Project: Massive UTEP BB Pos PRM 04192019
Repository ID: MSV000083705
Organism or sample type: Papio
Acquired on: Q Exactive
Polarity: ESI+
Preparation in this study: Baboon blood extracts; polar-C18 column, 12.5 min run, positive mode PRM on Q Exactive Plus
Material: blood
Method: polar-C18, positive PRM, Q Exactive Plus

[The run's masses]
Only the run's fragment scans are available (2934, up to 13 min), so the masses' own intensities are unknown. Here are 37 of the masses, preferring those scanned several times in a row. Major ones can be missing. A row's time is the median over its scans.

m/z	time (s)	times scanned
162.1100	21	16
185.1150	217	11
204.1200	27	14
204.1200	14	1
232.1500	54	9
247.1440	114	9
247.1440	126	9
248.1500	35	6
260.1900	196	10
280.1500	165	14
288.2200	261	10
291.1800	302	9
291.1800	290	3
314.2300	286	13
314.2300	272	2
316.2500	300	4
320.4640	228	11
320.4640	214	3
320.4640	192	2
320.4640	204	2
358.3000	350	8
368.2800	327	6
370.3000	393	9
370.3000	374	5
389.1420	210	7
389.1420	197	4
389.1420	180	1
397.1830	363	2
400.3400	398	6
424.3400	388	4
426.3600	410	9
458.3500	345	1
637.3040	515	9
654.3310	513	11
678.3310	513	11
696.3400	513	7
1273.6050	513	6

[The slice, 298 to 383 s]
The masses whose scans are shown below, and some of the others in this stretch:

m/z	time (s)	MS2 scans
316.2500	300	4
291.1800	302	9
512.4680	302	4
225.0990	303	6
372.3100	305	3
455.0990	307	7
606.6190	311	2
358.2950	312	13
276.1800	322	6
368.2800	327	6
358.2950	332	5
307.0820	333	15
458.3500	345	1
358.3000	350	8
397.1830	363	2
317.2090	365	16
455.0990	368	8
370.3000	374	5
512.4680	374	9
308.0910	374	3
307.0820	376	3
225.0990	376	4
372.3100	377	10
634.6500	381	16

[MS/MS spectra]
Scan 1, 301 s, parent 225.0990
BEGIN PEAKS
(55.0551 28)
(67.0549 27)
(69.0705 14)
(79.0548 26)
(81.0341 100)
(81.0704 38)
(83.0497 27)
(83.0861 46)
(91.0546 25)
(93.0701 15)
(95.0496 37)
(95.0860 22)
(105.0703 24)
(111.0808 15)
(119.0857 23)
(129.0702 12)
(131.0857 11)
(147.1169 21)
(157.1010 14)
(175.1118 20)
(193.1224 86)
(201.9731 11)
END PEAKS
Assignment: Small ions: 83.0861 C6H11+, 81.0704 C6H9+, 79.0548 C6H7+, 67.0549 C5H7+, 55.0551 C4H7+.

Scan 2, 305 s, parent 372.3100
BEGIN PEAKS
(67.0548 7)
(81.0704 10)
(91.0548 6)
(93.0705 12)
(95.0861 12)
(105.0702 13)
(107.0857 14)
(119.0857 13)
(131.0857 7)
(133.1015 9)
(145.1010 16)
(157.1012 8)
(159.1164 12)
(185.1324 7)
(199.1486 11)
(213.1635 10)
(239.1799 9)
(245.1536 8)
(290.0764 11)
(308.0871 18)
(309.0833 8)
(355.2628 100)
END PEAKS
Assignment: Ion formula C21H42NO4+; adduct and structure open. This scan alone may not settle the call. Some main peaks are unassigned, so the spectrum may be mixed.

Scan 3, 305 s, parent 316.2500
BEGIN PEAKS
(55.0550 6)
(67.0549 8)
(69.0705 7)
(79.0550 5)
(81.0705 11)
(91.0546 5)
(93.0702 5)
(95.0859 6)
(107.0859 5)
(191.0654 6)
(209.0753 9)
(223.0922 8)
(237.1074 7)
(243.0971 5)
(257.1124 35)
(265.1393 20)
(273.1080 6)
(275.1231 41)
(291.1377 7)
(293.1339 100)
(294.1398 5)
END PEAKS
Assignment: Ion formula C17H34NO4+; adduct and structure open. This scan alone may not settle the call. Some main peaks are unassigned, so the spectrum may be mixed.

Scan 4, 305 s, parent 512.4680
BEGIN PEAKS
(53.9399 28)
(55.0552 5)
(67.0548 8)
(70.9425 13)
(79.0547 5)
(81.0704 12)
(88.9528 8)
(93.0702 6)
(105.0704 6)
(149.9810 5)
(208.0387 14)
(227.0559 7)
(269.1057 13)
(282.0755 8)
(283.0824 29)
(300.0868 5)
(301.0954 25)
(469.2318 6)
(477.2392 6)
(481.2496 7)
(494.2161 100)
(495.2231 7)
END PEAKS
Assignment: Small ions: 105.0704 C8H9+, 93.0702 C7H9+, 81.0704 C6H9+, 79.0547 C6H7+, 67.0548 C5H7+.

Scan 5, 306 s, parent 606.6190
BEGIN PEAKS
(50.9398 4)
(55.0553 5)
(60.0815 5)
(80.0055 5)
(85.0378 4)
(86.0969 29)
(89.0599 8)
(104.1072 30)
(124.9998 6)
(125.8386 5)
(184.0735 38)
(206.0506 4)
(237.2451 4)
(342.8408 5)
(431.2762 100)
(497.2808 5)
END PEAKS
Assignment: Small ions: 104.1072 C5H14NO+, 89.0599 C4H9O2+, 86.0969 C5H12N+, 60.0815 C3H10N+, 55.0553 C4H7+. Commonly read as 104.1072 (choline), though other structures fit.

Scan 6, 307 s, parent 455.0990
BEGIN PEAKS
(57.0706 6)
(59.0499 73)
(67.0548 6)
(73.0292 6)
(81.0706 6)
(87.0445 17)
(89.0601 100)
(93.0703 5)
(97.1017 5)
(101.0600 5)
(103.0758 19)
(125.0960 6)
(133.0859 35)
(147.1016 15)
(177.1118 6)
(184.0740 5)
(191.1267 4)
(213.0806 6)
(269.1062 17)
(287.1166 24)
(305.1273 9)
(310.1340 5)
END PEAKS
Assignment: Small ions: 89.0601 C4H9O2+, 87.0445 C4H7O2+, 81.0706 C6H9+, 59.0499 C3H7O+, 57.0706 C4H9+. Commonly read as 89.0601 (polyethylene glycol unit), though other structures fit.

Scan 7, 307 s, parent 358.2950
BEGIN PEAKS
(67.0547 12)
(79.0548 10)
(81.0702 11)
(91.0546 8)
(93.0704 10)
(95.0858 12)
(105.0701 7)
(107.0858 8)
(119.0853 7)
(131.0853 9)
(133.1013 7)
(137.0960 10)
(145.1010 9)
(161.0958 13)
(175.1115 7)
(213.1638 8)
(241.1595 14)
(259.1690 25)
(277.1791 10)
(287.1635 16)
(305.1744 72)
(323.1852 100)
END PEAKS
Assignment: Ion formula probably C20H40NO4+. This scan alone may not settle the call. Some main peaks are unassigned, so the spectrum may be mixed.

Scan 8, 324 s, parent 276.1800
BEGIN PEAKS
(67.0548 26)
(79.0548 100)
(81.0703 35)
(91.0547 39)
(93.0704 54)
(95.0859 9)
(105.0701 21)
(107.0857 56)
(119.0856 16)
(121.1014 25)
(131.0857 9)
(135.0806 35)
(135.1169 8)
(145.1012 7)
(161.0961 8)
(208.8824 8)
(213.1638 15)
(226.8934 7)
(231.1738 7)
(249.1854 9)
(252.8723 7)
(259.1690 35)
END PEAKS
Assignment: Assigned product ions: 107.0857 C8H11+, 93.0704 C7H9+, 91.0547 C7H7+, 79.0548 C6H7+. Ion formula probably C13H26NO5+.

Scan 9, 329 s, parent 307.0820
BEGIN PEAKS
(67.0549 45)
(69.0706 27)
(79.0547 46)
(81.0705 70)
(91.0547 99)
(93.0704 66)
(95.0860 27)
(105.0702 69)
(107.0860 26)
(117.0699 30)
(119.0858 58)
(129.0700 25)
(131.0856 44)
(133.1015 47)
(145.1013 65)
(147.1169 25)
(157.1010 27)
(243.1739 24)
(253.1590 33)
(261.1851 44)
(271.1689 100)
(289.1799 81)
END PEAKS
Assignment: Ion formula probably C15H15O7+. This spectrum alone may not be enough to confirm it.

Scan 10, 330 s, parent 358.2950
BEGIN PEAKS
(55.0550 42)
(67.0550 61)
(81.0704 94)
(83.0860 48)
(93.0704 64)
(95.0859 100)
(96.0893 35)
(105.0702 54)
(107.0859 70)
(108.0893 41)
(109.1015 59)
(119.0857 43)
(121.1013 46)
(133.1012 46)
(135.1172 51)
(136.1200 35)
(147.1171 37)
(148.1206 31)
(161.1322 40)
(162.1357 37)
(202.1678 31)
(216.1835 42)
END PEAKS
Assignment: Ion formula probably C20H40NO4+. This scan alone may not settle the call.

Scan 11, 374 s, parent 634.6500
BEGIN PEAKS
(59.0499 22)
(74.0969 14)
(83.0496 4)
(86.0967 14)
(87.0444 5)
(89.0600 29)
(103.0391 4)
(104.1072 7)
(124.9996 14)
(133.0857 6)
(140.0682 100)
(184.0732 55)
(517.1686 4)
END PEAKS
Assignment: Small ions: 104.1072 C5H14NO+, 89.0600 C4H9O2+, 86.0967 C5H12N+, 74.0969 C4H12N+, 59.0499 C3H7O+. Commonly read as 89.0600 (polyethylene glycol unit), though other structures fit.

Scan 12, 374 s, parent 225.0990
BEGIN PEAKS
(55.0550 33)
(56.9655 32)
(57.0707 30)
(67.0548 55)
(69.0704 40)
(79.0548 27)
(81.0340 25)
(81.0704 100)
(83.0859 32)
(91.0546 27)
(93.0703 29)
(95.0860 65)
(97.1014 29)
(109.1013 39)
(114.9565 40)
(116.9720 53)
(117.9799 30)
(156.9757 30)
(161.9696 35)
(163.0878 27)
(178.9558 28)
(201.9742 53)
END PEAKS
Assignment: Reads as inorganic or metal-containing ion. This scan alone may not settle the call.

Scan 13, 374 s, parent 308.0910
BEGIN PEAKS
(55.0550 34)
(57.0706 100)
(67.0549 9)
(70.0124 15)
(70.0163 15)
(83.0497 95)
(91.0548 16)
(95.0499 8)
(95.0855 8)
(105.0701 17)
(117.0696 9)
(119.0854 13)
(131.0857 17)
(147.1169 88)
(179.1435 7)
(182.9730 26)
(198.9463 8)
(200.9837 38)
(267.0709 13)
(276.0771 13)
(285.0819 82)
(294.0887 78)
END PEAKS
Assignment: Small ions: 131.0857 C10H11+, 105.0701 C8H9+, 91.0548 C7H7+, 57.0706 C4H9+, 55.0550 C4H7+. Commonly read as 91.0548 (benzyl or tropylium), though other structures fit.

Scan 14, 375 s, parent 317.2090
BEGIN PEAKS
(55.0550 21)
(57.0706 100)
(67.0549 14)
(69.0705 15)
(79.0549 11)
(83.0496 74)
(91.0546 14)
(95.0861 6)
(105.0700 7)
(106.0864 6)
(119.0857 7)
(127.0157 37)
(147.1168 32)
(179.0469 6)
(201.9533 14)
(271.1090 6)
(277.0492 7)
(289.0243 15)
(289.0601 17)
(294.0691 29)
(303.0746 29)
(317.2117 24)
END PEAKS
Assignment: Ion formula probably C20H29O3+. This scan alone may not settle the call.

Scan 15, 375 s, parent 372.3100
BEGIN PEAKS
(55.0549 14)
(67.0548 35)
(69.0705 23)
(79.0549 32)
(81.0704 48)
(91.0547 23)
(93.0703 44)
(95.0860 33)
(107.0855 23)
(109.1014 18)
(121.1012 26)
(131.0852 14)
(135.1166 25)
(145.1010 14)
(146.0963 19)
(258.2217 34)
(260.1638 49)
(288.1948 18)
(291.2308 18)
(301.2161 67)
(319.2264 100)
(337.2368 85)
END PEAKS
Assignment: Ion formula C21H42NO4+; adduct and structure open. Class: Fatty Acyls. This scan alone may not settle the call.

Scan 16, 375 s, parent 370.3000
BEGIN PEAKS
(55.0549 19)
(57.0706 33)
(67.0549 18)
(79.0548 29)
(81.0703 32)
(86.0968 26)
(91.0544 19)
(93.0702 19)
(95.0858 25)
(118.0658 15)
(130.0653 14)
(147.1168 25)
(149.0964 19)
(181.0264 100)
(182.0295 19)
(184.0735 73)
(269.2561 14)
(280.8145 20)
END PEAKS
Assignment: Small ions: 95.0858 C7H11+, 86.0968 C5H12N+, 81.0703 C6H9+, 79.0548 C6H7+, 57.0706 C4H9+.

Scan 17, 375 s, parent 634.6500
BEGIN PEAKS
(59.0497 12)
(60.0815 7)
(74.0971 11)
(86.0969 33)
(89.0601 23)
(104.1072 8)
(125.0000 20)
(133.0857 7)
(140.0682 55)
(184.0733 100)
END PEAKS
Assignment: Small ions: 104.1072 C5H14NO+, 89.0601 C4H9O2+, 86.0969 C5H12N+, 74.0971 C4H12N+, 59.0497 C3H7O+. Commonly read as 89.0601 (polyethylene glycol unit), though other structures fit.

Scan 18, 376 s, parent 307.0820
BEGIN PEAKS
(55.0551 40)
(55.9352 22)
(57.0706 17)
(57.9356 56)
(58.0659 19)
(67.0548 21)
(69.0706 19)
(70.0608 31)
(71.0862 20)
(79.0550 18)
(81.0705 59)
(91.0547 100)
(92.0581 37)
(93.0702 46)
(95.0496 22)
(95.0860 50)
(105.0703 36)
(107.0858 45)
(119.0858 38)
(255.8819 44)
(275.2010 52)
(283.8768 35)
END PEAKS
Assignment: Ion formula probably C15H15O7+. This spectrum alone may not be enough to confirm it.

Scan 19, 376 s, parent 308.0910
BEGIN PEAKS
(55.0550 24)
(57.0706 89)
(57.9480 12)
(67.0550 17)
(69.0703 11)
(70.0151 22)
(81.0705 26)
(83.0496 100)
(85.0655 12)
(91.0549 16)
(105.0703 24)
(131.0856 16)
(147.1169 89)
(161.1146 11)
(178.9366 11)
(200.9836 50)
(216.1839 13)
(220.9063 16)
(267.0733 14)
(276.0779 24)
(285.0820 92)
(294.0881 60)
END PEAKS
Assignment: Small ions: 105.0703 C8H9+, 81.0705 C6H9+, 67.0550 C5H7+, 57.0706 C4H9+, 55.0550 C4H7+.

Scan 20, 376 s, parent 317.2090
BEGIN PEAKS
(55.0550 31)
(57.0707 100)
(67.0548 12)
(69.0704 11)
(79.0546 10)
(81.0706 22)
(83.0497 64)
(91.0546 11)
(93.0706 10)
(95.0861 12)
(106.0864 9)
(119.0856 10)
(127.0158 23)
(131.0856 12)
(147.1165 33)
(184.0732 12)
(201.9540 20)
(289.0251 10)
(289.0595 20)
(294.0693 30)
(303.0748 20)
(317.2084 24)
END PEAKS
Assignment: Ion formula probably C20H29O3+. This scan alone may not settle the call.

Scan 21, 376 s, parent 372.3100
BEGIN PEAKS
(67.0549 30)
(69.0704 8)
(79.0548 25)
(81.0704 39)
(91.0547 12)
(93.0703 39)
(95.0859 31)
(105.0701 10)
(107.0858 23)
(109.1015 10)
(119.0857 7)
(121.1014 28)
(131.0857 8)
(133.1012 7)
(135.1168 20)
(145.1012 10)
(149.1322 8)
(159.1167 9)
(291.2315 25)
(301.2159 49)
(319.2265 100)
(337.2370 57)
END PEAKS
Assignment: Ion formula probably C21H42NO4+. Class: Fatty Acyls. This scan alone may not settle the call.

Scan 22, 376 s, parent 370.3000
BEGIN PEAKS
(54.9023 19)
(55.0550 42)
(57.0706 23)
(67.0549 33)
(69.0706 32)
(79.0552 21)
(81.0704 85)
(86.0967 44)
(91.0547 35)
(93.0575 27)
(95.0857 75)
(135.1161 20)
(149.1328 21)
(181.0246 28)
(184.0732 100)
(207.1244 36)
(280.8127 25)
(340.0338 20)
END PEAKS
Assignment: Small ions: 95.0857 C7H11+, 91.0547 C7H7+, 86.0967 C5H12N+, 81.0704 C6H9+, 55.0550 C4H7+. Commonly read as 91.0547 (benzyl or tropylium), though other structures fit.

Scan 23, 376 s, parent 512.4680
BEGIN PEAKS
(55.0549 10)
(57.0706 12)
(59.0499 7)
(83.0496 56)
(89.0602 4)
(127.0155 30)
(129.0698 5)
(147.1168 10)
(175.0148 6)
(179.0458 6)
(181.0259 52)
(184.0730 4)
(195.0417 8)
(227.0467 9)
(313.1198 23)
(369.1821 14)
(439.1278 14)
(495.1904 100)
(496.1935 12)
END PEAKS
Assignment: Small ions: 59.0499 C3H7O+, 57.0706 C4H9+, 55.0549 C4H7+.

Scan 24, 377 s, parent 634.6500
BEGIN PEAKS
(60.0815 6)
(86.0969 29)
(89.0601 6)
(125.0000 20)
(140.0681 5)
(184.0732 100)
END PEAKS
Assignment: Small ions: 89.0601 C4H9O2+, 86.0969 C5H12N+, 60.0815 C3H10N+.

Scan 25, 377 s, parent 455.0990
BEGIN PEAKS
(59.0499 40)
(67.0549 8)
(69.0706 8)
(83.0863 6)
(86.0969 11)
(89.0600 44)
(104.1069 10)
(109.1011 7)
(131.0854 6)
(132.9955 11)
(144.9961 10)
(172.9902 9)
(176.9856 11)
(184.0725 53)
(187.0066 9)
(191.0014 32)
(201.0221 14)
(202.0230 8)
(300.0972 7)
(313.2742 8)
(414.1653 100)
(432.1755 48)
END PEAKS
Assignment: Small ions: 104.1069 C5H14NO+, 89.0600 C4H9O2+, 86.0969 C5H12N+, 69.0706 C5H9+, 59.0499 C3H7O+. Commonly read as 89.0600 (polyethylene glycol unit), though other structures fit.

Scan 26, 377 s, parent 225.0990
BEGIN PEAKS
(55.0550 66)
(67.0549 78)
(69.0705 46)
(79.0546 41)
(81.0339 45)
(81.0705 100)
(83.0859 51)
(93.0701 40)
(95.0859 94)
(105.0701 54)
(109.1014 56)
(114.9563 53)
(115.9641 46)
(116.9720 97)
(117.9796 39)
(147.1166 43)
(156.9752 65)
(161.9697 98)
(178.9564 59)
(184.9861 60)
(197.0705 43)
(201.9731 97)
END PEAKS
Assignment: Reads as inorganic or metal-containing ion. This scan alone may not settle the call.

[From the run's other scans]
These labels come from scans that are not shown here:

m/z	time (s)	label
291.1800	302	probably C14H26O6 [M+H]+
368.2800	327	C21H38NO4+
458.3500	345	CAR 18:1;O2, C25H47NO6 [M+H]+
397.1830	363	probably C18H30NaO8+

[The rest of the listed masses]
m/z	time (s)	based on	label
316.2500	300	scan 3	probably C17H34NO4+ (the spectrum may be mixed)
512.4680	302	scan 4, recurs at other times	unknown (perhaps background, or a peak's tail)
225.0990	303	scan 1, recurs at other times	unknown (perhaps background, or a peak's tail)
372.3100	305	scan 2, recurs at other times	probably C21H42NO4+ (the spectrum may be mixed) (perhaps background, or a peak's tail)
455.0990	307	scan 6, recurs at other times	unknown (perhaps background, or a peak's tail)
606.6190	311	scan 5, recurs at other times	unknown (perhaps background, or a peak's tail)
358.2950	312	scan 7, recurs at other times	tentatively C20H40NO4+ (the spectrum may be mixed) (perhaps background, or a peak's tail)
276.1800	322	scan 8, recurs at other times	tentatively C13H26NO5+ (perhaps background, or a peak's tail)
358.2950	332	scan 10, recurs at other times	tentatively C20H40NO4+ (perhaps background, or a peak's tail)
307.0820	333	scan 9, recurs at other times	tentatively C15H15O7+ (perhaps background, or a peak's tail)
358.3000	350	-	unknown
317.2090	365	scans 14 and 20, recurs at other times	tentatively C20H29O3+ (perhaps background, or a peak's tail)
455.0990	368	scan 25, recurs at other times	unknown (perhaps background, or a peak's tail)
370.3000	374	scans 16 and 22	unknown
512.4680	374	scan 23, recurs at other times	unknown (perhaps background, or a peak's tail)
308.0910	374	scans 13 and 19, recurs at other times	unknown (perhaps background, or a peak's tail)
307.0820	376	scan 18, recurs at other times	tentatively C15H15O7+ (perhaps background, or a peak's tail)
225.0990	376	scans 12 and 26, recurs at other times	probably an inorganic or metal-containing ion (perhaps background, or a peak's tail)
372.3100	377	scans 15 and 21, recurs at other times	probably C21H42NO4+ (perhaps background, or a peak's tail)
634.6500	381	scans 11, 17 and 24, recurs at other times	unknown (perhaps background, or a peak's tail)